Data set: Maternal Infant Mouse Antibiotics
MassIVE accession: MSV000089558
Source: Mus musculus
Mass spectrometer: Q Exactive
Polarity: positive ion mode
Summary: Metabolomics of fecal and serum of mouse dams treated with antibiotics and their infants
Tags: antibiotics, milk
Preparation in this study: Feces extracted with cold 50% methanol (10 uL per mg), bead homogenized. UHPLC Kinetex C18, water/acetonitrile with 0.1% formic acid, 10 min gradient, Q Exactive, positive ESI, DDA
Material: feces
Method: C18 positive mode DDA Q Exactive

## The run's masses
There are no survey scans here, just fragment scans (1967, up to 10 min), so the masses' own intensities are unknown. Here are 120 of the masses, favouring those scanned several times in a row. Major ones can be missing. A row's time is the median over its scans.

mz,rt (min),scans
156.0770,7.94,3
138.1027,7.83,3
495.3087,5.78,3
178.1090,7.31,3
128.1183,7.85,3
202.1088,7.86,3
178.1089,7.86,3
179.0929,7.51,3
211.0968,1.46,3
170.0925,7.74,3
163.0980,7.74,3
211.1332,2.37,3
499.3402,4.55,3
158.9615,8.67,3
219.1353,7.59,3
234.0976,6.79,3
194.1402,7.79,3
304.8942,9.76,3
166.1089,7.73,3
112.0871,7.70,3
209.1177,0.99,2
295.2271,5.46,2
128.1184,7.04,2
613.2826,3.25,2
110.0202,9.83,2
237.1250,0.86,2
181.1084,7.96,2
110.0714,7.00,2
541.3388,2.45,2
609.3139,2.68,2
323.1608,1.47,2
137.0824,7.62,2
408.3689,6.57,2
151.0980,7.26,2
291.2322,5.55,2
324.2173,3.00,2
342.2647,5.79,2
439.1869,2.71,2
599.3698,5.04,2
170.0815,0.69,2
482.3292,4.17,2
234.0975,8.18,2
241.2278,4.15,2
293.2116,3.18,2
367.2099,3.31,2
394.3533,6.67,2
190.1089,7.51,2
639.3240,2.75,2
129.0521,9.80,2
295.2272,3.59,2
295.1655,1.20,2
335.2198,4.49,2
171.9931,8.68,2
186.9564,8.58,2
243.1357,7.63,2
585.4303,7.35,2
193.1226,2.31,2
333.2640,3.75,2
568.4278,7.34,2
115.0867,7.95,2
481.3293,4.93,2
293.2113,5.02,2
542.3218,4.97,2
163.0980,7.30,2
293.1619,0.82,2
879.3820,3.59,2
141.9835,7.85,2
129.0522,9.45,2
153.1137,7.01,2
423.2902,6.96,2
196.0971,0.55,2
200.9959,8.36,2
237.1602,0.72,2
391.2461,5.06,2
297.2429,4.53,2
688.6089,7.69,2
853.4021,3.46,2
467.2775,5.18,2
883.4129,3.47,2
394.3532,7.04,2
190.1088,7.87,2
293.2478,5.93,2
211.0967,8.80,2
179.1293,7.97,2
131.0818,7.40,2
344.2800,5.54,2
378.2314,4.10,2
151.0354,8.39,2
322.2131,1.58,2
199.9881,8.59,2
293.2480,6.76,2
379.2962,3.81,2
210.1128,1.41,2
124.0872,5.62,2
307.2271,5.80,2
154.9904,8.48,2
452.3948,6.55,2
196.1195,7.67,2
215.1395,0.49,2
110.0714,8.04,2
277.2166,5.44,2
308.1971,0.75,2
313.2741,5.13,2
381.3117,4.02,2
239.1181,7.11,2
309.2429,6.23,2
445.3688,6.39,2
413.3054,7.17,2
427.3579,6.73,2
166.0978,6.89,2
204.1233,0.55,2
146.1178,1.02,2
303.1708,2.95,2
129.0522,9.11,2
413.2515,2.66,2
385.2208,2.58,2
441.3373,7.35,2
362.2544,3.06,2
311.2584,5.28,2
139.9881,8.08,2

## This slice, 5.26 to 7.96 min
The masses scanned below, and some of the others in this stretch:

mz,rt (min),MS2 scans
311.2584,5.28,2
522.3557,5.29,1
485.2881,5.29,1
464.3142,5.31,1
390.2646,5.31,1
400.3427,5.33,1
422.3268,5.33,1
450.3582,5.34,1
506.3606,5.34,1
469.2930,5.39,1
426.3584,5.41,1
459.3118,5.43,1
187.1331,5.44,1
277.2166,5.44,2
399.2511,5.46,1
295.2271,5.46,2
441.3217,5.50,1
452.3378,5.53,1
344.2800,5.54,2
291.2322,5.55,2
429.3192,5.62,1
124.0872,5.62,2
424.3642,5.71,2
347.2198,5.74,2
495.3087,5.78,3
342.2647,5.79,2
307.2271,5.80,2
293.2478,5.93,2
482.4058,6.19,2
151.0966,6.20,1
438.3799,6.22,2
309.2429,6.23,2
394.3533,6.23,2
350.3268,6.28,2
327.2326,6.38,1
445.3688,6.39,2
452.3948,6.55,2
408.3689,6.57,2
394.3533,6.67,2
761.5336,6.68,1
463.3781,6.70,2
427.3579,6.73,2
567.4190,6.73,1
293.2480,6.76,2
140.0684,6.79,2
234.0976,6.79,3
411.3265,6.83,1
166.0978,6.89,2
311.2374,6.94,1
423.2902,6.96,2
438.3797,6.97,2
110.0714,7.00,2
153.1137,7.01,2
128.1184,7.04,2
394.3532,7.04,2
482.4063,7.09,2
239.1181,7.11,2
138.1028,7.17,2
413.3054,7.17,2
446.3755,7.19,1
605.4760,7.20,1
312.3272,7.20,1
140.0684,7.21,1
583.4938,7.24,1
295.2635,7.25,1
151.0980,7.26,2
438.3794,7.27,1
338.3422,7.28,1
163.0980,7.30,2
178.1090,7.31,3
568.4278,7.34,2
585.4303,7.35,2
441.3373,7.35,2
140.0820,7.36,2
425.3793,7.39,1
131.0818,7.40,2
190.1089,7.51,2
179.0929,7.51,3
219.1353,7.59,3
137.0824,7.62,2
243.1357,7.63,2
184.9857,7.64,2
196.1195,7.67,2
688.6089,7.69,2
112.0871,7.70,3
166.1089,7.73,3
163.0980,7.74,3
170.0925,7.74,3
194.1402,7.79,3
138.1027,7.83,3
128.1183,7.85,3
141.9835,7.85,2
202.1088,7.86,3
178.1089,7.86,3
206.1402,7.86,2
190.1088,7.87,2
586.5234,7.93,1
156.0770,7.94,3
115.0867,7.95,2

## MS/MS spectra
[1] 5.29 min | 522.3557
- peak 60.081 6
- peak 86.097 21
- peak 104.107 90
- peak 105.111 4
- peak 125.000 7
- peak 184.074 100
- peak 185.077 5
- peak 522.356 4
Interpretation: Level 3: LPC 18:1 | C26H52NO7P | [M+H]+. The chain is known only by its carbons and double bonds.
Peak formulas, by exact mass: 60.081 C3H10N+; 86.097 C5H12N+; 104.107 C5H14NO+; 125.000 C2H6O4P+; 184.074 C5H15NO4P+; 522.356 C26H53NO7P+ (precursor)

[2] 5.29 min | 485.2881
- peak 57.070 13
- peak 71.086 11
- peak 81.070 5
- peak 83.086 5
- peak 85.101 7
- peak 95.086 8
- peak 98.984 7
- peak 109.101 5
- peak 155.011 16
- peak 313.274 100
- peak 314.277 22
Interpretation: [M+H]+ of C22H45O9P. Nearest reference: LPG 16:0; the fit is partial. Compound class: lysophosphatidylglycerol.
Peak formulas, by exact mass: 109.101 C8H13+; 155.011 C3H8O5P+; 313.274 C19H37O3+

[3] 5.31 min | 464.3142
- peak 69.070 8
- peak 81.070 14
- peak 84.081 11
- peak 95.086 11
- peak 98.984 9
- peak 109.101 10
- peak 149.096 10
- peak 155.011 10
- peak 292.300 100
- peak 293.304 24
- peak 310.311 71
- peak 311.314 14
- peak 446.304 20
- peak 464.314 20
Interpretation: Ion C23H47NO6P+, likely [M+H]+ of C23H46NO6P; structure open. Likely class: Glycerophospholipids.
Peak formulas, by exact mass: 69.070 C5H9+; 81.070 C6H9+; 84.081 C5H10N+; 95.086 C7H11+; 98.984 H4O4P+; 109.101 C8H13+; 149.096 C10H13O+; 155.011 C3H8O5P+; 292.300 C20H38N+; 310.311 C20H40NO+; 446.304 C23H45NO5P+ loss of H2O; 464.314 C23H47NO6P+ (precursor)
Possible structures for C23H46NO6P [M+H]+ (probability): 13% CCCCCC=CCC=CCCCCCCCCNCCOP(=O)(O)OCC(O)CO (in silico); 87% not listed

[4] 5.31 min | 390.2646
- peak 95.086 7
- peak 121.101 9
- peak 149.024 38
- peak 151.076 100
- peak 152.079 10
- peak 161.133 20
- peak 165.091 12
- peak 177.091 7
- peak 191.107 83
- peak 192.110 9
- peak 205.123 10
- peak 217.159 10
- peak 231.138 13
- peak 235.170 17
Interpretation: Ion formula C23H36NO4+; adduct and structure open. Likely class: Prenol lipids.
Peak formulas, by exact mass: 95.086 C7H11+; 149.024 C8H5O3+; 151.076 C9H11O2+; 161.133 C12H17+; 165.091 C10H13O2+; 177.091 C11H13O2+; 191.107 C12H15O2+; 205.123 C13H17O2+; 217.159 C15H21O+; 231.138 C15H19O2+; 235.170 C15H23O2+

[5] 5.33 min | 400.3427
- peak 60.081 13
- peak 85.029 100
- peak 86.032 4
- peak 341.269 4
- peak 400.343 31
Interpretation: Ion formula C23H46NO4+; adduct and structure open. Likely class: Fatty Acyls.
Peak formulas, by exact mass: 60.081 C3H10N+; 85.029 C4H5O2+; 341.269 C20H37O4+ loss of C3H9N; 400.343 C23H46NO4+ (precursor)

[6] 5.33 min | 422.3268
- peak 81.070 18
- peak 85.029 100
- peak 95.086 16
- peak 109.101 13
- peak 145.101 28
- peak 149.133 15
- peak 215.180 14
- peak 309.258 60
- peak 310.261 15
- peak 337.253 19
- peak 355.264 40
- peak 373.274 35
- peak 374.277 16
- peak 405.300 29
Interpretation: Level 3: CAR 18:3 | C25H43NO4 | [M+H]+. Double-bond position and branching are not determined.
Peak formulas, by exact mass: 81.070 C6H9+; 85.029 C4H5O2+; 95.086 C7H11+; 109.101 C8H13+; 145.101 C11H13+; 149.133 C11H17+; 215.180 C16H23+; 309.258 C23H33+; 337.253 C24H33O+; 355.264 C24H35O2+; 373.274 C24H37O3+; 405.300 C25H41O4+ loss of NH3

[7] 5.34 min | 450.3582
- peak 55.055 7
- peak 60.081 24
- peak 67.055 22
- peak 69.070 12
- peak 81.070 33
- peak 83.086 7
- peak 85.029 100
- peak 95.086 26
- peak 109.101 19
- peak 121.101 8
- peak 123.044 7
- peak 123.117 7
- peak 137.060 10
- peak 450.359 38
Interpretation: Ion formula C27H48NO4+; adduct and structure open. Likely class: Fatty Acyls.
Peak formulas, by exact mass: 55.055 C4H7+; 60.081 C3H10N+; 67.055 C5H7+; 69.070 C5H9+; 81.070 C6H9+; 83.086 C6H11+; 85.029 C4H5O2+; 95.086 C7H11+; 109.101 C8H13+; 123.044 C7H7O2+; 123.117 C9H15+; 137.060 C8H9O2+; 450.359 C27H48NO4+ (precursor)

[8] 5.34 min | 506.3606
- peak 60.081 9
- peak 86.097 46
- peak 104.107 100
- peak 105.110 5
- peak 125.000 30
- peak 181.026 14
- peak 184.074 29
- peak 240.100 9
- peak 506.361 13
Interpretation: Ion C26H53NO6P+, likely [M+H]+ of C26H52NO6P; structure open. Likely class: Glycerophospholipids.
Peak formulas, by exact mass: 60.081 C3H10N+; 86.097 C5H12N+; 104.107 C5H14NO+; 125.000 C2H6O4P+; 181.026 C5H10O5P+; 184.074 C5H15NO4P+; 240.100 C8H19NO5P+; 506.361 C26H53NO6P+ (precursor)

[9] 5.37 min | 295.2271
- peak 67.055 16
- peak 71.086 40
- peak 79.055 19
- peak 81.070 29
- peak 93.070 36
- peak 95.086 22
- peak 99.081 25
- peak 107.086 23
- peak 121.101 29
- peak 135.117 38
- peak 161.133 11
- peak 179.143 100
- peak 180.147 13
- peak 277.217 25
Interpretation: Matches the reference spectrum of FA 18:3;O: C18H30O3, ion [M+H]+. The places of the oxygens and of any double bond are not determined. (fatty acid).
Peak formulas, by exact mass: 67.055 C5H7+; 71.086 C5H11+; 79.055 C6H7+; 81.070 C6H9+; 93.070 C7H9+; 95.086 C7H11+; 99.081 C6H11O+; 107.086 C8H11+; 135.117 C10H15+; 161.133 C12H17+; 179.143 C12H19O+; 277.217 C18H29O2+ loss of H2O

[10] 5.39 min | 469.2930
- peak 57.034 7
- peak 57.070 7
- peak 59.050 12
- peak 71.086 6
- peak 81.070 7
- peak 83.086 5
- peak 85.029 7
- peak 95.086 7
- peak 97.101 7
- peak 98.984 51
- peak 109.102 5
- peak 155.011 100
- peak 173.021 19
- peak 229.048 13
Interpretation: Lipid LPG O-16:1 (C22H45O8P, [M+H]+); chains and positions are not fixed.
Peak formulas, by exact mass: 57.034 C3H5O+; 57.070 C4H9+; 59.050 C3H7O+; 71.086 C5H11+; 81.070 C6H9+; 83.086 C6H11+; 85.029 C4H5O2+; 95.086 C7H11+; 97.101 C7H13+; 98.984 H4O4P+; 109.102 C8H13+; 155.011 C3H8O5P+; 173.021 C3H10O6P+; 229.048 C6H14O7P+

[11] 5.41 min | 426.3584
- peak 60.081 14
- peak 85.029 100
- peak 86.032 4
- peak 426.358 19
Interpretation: Ion formula C25H48NO4+; adduct and structure open. Likely class: Fatty Acyls.
Peak formulas, by exact mass: 60.081 C3H10N+; 85.029 C4H5O2+; 426.358 C25H48NO4+ (precursor)

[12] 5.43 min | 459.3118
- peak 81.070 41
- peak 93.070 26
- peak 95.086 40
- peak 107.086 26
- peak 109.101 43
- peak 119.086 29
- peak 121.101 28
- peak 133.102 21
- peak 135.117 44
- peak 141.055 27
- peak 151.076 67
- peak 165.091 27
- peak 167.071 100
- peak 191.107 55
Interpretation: Ion formula C28H43O5+; adduct and structure open. Likely class: Prenol lipids.
Peak formulas, by exact mass: 81.070 C6H9+; 93.070 C7H9+; 95.086 C7H11+; 107.086 C8H11+; 109.101 C8H13+; 119.086 C9H11+; 133.102 C10H13+; 135.117 C10H15+; 141.055 C7H9O3+; 151.076 C9H11O2+; 165.091 C10H13O2+; 167.071 C9H11O3+; 191.107 C12H15O2+

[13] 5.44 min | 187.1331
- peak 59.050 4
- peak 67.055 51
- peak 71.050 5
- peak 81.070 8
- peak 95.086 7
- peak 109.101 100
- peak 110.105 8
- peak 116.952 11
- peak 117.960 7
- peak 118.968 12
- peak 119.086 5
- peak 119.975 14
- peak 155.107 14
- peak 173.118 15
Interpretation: Ion C10H19O3+, likely [M+H]+ of C10H18O3; structure open.
Peak formulas, by exact mass: 59.050 C3H7O+; 67.055 C5H7+; 71.050 C4H7O+; 81.070 C6H9+; 95.086 C7H11+ loss of C3H8O3; 109.101 C8H13+ loss of C2H6O3; 119.086 C9H11+; 155.107 C9H15O2+ loss of CH4O; 173.118 C9H17O3+ loss of CH2
Possible structures for C10H18O3 [M+H]+ (probability): 22% Methyl 9-oxononanoate, COC(=O)CCCCCCCC=O; 78% not listed

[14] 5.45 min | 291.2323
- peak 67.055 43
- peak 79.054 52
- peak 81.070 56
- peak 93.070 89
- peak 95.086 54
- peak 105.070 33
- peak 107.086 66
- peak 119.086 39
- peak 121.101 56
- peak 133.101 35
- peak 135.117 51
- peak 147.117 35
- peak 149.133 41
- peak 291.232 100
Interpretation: Ion formula C19H31O2+; adduct and structure open. Likely class: Fatty Acyls.
Peak formulas, by exact mass: 67.055 C5H7+; 79.054 C6H7+; 81.070 C6H9+; 93.070 C7H9+; 95.086 C7H11+; 105.070 C8H9+; 107.086 C8H11+; 119.086 C9H11+; 133.101 C10H13+; 135.117 C10H15+; 147.117 C11H15+; 149.133 C11H17+; 291.232 C19H31O2+ (precursor)

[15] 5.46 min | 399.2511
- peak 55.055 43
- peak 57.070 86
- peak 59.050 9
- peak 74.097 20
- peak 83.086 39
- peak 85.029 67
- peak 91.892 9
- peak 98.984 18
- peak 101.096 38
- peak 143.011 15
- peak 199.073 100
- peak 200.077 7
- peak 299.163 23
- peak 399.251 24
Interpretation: C18H39O7P, seen as [M+H]+; assigned to Tri(butoxyethyl)phosphate, CCCCOCCOP(=O)(OCCOCCCC)OCCOCCCC. Likely class: Organic phosphoric acids and derivatives.
Peak formulas, by exact mass: 55.055 C4H7+; 57.070 C4H9+ (piece *CCCC); 59.050 C3H7O+; 83.086 C6H11+; 85.029 C4H5O2+; 98.984 H4O4P+; 101.096 C6H13O+ (piece *CCOCCCC); 143.011 C2H8O5P+; 199.073 C6H16O5P+; 299.163 C12H28O6P+ (piece *OP(=O)(OCCOCCCC)OCCOCCCC); 399.251 C18H40O7P+ (precursor)
Possible structures for C18H39O7P [M+H]+ (probability): 92% Tri(butoxyethyl)phosphate, CCCCOCCOP(=O)(OCCOCCCC)OCCOCCCC; 8% not listed

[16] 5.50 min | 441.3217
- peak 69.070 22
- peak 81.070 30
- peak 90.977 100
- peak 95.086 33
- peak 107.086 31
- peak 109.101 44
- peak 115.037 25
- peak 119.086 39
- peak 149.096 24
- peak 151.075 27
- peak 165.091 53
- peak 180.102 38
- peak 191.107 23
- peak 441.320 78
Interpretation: Low-mass fragments fit 149.096 C10H13O+, 119.086 C9H11+, 109.101 C8H13+, 107.086 C8H11+, 95.086 C7H11+, 81.070 C6H9+, 69.070 C5H9+.

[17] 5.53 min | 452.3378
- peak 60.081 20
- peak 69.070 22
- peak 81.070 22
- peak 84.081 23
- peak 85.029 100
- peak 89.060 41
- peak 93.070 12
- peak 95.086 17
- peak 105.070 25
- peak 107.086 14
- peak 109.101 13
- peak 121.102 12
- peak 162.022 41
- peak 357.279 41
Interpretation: Level 3: CAR 19:3;O | C26H45NO5 | [M+H]+.
Peak formulas, by exact mass: 60.081 C3H10N+; 69.070 C5H9+; 81.070 C6H9+; 84.081 C5H10N+; 85.029 C4H5O2+; 93.070 C7H9+; 95.086 C7H11+; 105.070 C8H9+; 107.086 C8H11+; 109.101 C8H13+; 357.279 C24H37O2+

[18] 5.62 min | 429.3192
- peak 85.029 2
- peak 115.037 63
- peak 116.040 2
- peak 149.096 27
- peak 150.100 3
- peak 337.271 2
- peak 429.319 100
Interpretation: Ion C22H46NaO6+, likely [M+Na]+ of C22H46O6; structure open.
Peak formulas, by exact mass: 115.037 C3H8NaO3+; 149.096 C10H13O+; 429.319 C22H46NaO6+ (precursor)

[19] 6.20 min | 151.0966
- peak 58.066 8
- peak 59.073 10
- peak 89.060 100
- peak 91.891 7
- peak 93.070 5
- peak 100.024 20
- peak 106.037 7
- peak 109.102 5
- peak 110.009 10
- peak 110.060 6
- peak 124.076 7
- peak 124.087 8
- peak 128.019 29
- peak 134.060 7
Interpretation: Ion formula C6H15O4+; adduct and structure open. Likely class: Organooxygen compounds. Possibly formed in the source.
Peak formulas, by exact mass: 89.060 C4H9O2+ loss of C2H6O2

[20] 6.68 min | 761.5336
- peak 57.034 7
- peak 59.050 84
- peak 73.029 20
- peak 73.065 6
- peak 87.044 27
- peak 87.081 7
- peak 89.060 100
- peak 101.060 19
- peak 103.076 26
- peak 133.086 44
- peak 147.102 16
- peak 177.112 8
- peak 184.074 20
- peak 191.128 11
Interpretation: Low-mass fragments fit 147.102 C7H15O3+, 133.086 C6H13O3+, 103.076 C5H11O2+, 101.060 C5H9O2+, 89.060 C4H9O2+, 87.081 C5H11O+, 87.044 C4H7O2+, 73.065 C4H9O+, 73.029 C3H5O2+, 59.050 C3H7O+, 57.034 C3H5O+. Commonly read as 133.086 (polyethylene glycol unit), 89.060 (polyethylene glycol unit), though other structures fit.

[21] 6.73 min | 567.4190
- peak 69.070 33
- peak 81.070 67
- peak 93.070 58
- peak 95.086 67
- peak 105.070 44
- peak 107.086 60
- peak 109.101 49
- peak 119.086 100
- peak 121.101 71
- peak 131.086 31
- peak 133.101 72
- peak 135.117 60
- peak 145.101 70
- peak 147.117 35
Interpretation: Ion formula C40H55O2+; adduct and structure open. Likely class: Prenol lipids.
Peak formulas, by exact mass: 69.070 C5H9+; 81.070 C6H9+; 93.070 C7H9+; 95.086 C7H11+; 105.070 C8H9+; 107.086 C8H11+; 109.101 C8H13+; 119.086 C9H11+; 131.086 C10H11+; 133.101 C10H13+; 135.117 C10H15+; 145.101 C11H13+; 147.117 C11H15+

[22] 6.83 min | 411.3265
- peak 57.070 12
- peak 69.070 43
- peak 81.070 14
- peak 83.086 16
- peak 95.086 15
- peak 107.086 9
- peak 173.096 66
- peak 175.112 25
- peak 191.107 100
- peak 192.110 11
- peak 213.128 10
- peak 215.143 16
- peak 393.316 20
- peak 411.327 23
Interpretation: Ion C28H43O2+, likely [M+H]+ of C28H42O2; structure open. Likely class: Steroids and steroid derivatives.
Peak formulas, by exact mass: 57.070 C4H9+; 69.070 C5H9+; 81.070 C6H9+; 83.086 C6H11+; 95.086 C7H11+; 107.086 C8H11+; 173.096 C12H13O+; 175.112 C12H15O+; 191.107 C12H15O2+; 213.128 C15H17O+; 215.143 C15H19O+; 393.316 C28H41O+ loss of H2O; 411.327 C28H43O2+ (precursor)
Possible structures (probability): 44% CC(C)C(C)C=CC(C)C1CCC2C3=C(CCC21C)C1(C)CCC(O)CC1=CC3=O as [M+H]+; 4% Ergosterol peroxide, CC(C)C(C)C=CC(C)C1CCC2C1(C)CCC1C23C=CC2(CC(O)CCC12C)OO3 as [M+H-H2O]+; 52% not listed

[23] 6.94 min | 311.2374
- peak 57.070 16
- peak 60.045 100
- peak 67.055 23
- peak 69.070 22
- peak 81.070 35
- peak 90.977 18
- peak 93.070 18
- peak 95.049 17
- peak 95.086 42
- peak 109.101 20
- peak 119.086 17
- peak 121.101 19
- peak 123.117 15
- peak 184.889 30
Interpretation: Low-mass fragments fit 123.117 C9H15+, 119.086 C9H11+, 109.101 C8H13+, 95.086 C7H11+, 95.049 C6H7O+, 93.070 C7H9+, 81.070 C6H9+, 69.070 C5H9+, 67.055 C5H7+, 60.045 C2H6NO+, 57.070 C4H9+.

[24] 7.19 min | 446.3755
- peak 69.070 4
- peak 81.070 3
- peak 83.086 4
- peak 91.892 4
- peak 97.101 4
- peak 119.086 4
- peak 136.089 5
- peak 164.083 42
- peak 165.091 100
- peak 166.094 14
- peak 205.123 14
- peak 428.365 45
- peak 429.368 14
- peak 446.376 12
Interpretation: Mass differences fit H2O to 428.365. Ranked ion formulas (unconfirmed): C27H48N3O2+, score 0.62. The first would be C27H47N3O2 as [M+H]+. Assuming C27H48N3O2+: assigned product ions: 428.365 C27H46N3O+, 205.123 C13H17O2+, 165.091 C10H13O2+, 97.101 C7H13+, 69.070 C5H9+.

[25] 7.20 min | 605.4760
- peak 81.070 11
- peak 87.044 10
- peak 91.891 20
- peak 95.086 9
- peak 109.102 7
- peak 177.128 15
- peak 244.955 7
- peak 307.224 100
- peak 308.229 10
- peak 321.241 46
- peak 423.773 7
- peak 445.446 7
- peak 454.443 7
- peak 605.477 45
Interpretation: Ion formula probably C35H66NaO6+.
Peak formulas, by exact mass: 81.070 C6H9+; 87.044 C4H7O2+; 95.086 C7H11+; 109.102 C8H13+; 177.128 C12H17O+; 307.224 C17H32NaO3+; 321.241 C18H34NaO3+; 605.477 C35H66NaO6+ (precursor)

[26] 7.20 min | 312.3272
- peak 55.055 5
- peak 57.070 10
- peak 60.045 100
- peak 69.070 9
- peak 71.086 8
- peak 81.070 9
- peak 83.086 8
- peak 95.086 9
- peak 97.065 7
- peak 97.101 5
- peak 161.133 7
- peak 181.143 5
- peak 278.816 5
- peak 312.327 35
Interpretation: Ion formula probably C20H42NO+.
Peak formulas, by exact mass: 55.055 C4H7+; 57.070 C4H9+; 60.045 C2H6NO+; 69.070 C5H9+; 71.086 C5H11+; 81.070 C6H9+; 83.086 C6H11+; 95.086 C7H11+; 97.065 C6H9O+; 97.101 C7H13+; 312.327 C20H42NO+ (precursor)

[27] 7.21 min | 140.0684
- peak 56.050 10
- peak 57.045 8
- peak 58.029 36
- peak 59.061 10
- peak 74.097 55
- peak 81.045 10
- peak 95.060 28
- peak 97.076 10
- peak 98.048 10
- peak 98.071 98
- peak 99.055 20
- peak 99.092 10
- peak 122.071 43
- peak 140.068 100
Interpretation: Ion formula C5H11NNaO2+; adduct and structure open. This ion alone may not settle the call.

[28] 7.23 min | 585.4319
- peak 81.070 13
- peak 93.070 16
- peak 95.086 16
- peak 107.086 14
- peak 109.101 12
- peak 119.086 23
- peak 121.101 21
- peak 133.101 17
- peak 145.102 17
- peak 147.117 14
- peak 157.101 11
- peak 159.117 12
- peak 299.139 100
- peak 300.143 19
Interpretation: Ion formula C40H57O3+; adduct and structure open. Likely class: Prenol lipids.
Peak formulas, by exact mass: 81.070 C6H9+; 93.070 C7H9+; 95.086 C7H11+; 107.086 C8H11+; 109.101 C8H13+; 119.086 C9H11+; 133.101 C10H13+; 145.102 C11H13+; 147.117 C11H15+; 157.101 C12H13+; 159.117 C12H15+

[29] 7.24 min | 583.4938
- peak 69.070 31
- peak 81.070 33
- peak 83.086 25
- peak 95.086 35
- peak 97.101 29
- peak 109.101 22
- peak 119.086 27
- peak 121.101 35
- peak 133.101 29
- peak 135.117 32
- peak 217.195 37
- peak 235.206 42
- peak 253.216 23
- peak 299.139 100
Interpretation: Low-mass fragments fit 135.117 C10H15+, 133.101 C10H13+, 119.086 C9H11+, 109.101 C8H13+, 97.101 C7H13+, 95.086 C7H11+, 83.086 C6H11+, 81.070 C6H9+, 69.070 C5H9+.

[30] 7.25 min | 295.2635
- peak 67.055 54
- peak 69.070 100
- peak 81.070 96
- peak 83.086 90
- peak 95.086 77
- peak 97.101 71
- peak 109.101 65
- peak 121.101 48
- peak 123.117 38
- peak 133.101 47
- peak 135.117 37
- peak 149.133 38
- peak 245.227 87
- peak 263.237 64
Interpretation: Tentatively the lipid FA 18:1;O methyl ester (C19H36O3, [M+H-H2O]+).
Peak formulas, by exact mass: 67.055 C5H7+; 69.070 C5H9+; 81.070 C6H9+; 83.086 C6H11+; 95.086 C7H11+; 97.101 C7H13+; 109.101 C8H13+; 123.117 C9H15+; 133.101 C10H13+; 135.117 C10H15+; 149.133 C11H17+; 245.227 C18H29+; 263.237 C18H31O+ loss of CH4O

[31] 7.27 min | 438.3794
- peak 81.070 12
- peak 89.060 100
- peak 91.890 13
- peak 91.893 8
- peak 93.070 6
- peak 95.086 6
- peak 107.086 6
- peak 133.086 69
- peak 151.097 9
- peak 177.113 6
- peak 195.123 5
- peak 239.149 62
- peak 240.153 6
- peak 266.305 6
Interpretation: Ion C23H52NO6+, likely [M+NH4]+ of C23H48O6; structure open. Likely class: Organooxygen compounds.
Peak formulas, by exact mass: 81.070 C6H9+; 93.070 C7H9+; 95.086 C7H11+; 107.086 C8H11+; 151.097 C6H15O4+; 195.123 C8H19O5+; 239.149 C10H23O6+
Possible structures for C23H48O6 [M+NH4]+ (probability): 13% 2-[2-[2-[2-(2-tridecoxyethoxy)ethoxy]ethoxy]ethoxy]ethanol, CCCCCCCCCCCCCOCCOCCOCCOCCOCCO; 8% CCCCCCCCCCCC(C)OCCOCCOCCOCCOCCO (in silico); 3% CCCCCCCC(CCCCC)OCCOCCOCCOCCOCCO; 76% not listed

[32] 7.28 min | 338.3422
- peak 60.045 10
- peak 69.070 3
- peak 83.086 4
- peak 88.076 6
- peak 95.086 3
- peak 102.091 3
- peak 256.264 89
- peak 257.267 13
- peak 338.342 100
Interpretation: Likely N-cyclohexylhexadecanamide, CCCCCCCCCCCCCCCC(=O)NC1CCCCC1 or a close isomer (C22H43NO, [M+H]+). Likely class: Fatty Acyls.
Peak formulas, by exact mass: 60.045 C2H6NO+; 83.086 C6H11+; 88.076 C4H10NO+; 256.264 C16H34NO+ loss of C6H10; 338.342 C22H44NO+ (precursor)

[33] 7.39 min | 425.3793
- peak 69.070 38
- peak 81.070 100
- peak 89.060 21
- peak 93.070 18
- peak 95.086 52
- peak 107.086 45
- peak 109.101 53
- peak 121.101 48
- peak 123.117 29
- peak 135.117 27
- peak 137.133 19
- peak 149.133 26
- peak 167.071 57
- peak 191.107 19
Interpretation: Ion formula C30H49O+; adduct and structure open.
Peak formulas, by exact mass: 69.070 C5H9+; 81.070 C6H9+; 93.070 C7H9+; 95.086 C7H11+; 107.086 C8H11+; 109.101 C8H13+; 123.117 C9H15+; 135.117 C10H15+; 137.133 C10H17+; 149.133 C11H17+

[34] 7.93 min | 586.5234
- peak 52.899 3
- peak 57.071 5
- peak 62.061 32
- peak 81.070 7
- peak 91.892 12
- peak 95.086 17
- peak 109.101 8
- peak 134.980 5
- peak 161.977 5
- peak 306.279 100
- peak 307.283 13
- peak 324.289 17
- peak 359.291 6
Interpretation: Low-mass fragments fit 109.101 C8H13+, 95.086 C7H11+, 81.070 C6H9+, 62.061 C2H8NO+. Ranked ion formulas (unconfirmed): C35H72NO3S+, score 0.12.

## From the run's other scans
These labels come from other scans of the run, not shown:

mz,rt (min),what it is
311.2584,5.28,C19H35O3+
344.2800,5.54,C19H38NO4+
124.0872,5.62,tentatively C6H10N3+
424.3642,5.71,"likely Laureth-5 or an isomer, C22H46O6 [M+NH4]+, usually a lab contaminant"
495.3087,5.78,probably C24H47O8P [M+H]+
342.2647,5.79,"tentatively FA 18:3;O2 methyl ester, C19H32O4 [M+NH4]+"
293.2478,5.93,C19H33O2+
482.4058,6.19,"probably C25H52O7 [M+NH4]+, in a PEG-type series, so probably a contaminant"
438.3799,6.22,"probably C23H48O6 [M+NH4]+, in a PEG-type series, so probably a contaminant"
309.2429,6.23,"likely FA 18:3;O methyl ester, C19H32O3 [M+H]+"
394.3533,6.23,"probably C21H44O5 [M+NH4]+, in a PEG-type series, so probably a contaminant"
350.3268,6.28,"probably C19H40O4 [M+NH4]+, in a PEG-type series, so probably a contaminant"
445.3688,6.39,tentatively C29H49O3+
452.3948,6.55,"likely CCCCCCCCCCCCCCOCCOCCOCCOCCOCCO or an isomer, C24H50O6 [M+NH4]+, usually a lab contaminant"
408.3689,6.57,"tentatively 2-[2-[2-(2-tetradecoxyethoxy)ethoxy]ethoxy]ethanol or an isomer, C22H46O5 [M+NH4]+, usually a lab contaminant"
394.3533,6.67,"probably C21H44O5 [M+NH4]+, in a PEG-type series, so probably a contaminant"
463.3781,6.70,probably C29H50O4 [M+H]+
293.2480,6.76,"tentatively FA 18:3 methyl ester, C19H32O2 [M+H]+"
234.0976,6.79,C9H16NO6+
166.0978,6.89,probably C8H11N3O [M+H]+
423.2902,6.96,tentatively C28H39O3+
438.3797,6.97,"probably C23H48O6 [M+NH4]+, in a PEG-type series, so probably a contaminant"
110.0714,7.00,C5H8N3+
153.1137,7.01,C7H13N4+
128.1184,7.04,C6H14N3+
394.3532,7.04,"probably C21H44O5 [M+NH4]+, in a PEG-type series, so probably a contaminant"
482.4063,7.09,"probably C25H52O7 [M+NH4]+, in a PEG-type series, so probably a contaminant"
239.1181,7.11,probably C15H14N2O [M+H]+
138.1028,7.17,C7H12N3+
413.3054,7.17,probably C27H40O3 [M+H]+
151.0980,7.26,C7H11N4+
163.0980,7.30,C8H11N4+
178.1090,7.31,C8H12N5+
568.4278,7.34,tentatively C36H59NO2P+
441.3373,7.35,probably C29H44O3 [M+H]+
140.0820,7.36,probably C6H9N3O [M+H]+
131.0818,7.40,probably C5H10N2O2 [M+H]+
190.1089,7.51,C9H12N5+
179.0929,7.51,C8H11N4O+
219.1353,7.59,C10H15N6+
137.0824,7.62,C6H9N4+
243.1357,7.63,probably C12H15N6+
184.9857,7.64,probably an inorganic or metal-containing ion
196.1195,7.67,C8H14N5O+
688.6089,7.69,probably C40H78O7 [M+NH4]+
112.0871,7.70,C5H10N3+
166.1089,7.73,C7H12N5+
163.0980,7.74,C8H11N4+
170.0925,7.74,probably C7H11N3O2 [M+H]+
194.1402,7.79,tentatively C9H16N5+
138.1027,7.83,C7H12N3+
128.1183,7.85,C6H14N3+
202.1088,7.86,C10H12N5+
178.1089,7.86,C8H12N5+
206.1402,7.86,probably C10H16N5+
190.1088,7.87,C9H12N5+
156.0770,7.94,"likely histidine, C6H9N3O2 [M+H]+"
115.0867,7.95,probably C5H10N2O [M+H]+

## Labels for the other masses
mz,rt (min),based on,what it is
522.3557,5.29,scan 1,"LPC 18:1, C26H52NO7P [M+H]+"
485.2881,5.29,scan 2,"tentatively LPG 16:0 or an isomer, C22H45O9P [M+H]+"
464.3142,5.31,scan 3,probably C23H46NO6P [M+H]+
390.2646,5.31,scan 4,C23H36NO4+
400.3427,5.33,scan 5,C23H46NO4+
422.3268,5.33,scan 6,"CAR 18:3, C25H43NO4 [M+H]+"
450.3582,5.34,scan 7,C27H48NO4+
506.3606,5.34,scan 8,probably C26H52NO6P [M+H]+
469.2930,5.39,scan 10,"LPG O-16:1, C22H45O8P [M+H]+"
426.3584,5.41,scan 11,C25H48NO4+
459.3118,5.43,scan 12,C28H43O5+
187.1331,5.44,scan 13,probably C10H18O3 [M+H]+
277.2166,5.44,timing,probably [M+H-H2O]+ of the molecule that gives 295.2271 (putatively FA 18:3;O)
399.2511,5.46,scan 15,"Tri(butoxyethyl)phosphate, C18H39O7P [M+H]+, usually a lab contaminant"
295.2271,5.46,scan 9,"putatively FA 18:3;O, C18H30O3 [M+H]+"
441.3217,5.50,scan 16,not assigned
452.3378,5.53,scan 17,"CAR 19:3;O, C26H45NO5 [M+H]+"
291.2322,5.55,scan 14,C19H31O2+
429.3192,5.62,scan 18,probably C22H46O6 [M+Na]+
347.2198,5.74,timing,probably [M+Na]+ of the molecule that gives 342.2647 (tentatively FA 18:3;O2 methyl ester)
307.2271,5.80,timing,probably [M+H-H2O]+ of the molecule that gives 342.2647 (tentatively FA 18:3;O2 methyl ester)
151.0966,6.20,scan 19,C6H15O4+
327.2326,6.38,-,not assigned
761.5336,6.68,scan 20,not assigned
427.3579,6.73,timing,probably [M+H-2H2O]+ of the molecule that gives 463.3781 (C29H50O4)
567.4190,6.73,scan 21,C40H55O2+
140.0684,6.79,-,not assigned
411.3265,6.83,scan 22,probably C28H42O2 [M+H]+
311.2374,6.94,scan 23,not assigned
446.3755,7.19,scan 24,not assigned
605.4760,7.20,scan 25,tentatively C35H66NaO6+
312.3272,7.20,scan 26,tentatively C20H42NO+
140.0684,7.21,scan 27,probably C5H11NNaO2+
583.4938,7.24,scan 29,not assigned
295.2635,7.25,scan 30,"tentatively FA 18:1;O methyl ester, C19H36O3 [M+H-H2O]+"
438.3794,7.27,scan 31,"probably C23H48O6 [M+NH4]+, in a PEG-type series, so probably a contaminant"
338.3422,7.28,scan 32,"likely N-cyclohexylhexadecanamide or an isomer, C22H43NO [M+H]+, usually a lab contaminant"
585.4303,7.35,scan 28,C40H57O3+
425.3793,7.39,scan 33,C30H49O+
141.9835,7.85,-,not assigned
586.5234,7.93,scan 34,not assigned

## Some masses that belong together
- At 5.46 min, 2 masses probably come from one molecule, putatively FA 18:3;O (C18H30O3): 295.2271 [M+H]+ and 277.2166 [M+H-H2O]+.
- At 5.79 min, 3 masses probably come from one molecule, tentatively FA 18:3;O2 methyl ester (C19H32O4): 342.2647 [M+NH4]+, 347.2198 [M+Na]+ and 307.2271 [M+H-H2O]+.
- At 6.70 min, 2 masses probably come from one molecule, C29H50O4: 463.3781 [M+H]+ and 427.3579 [M+H-2H2O]+.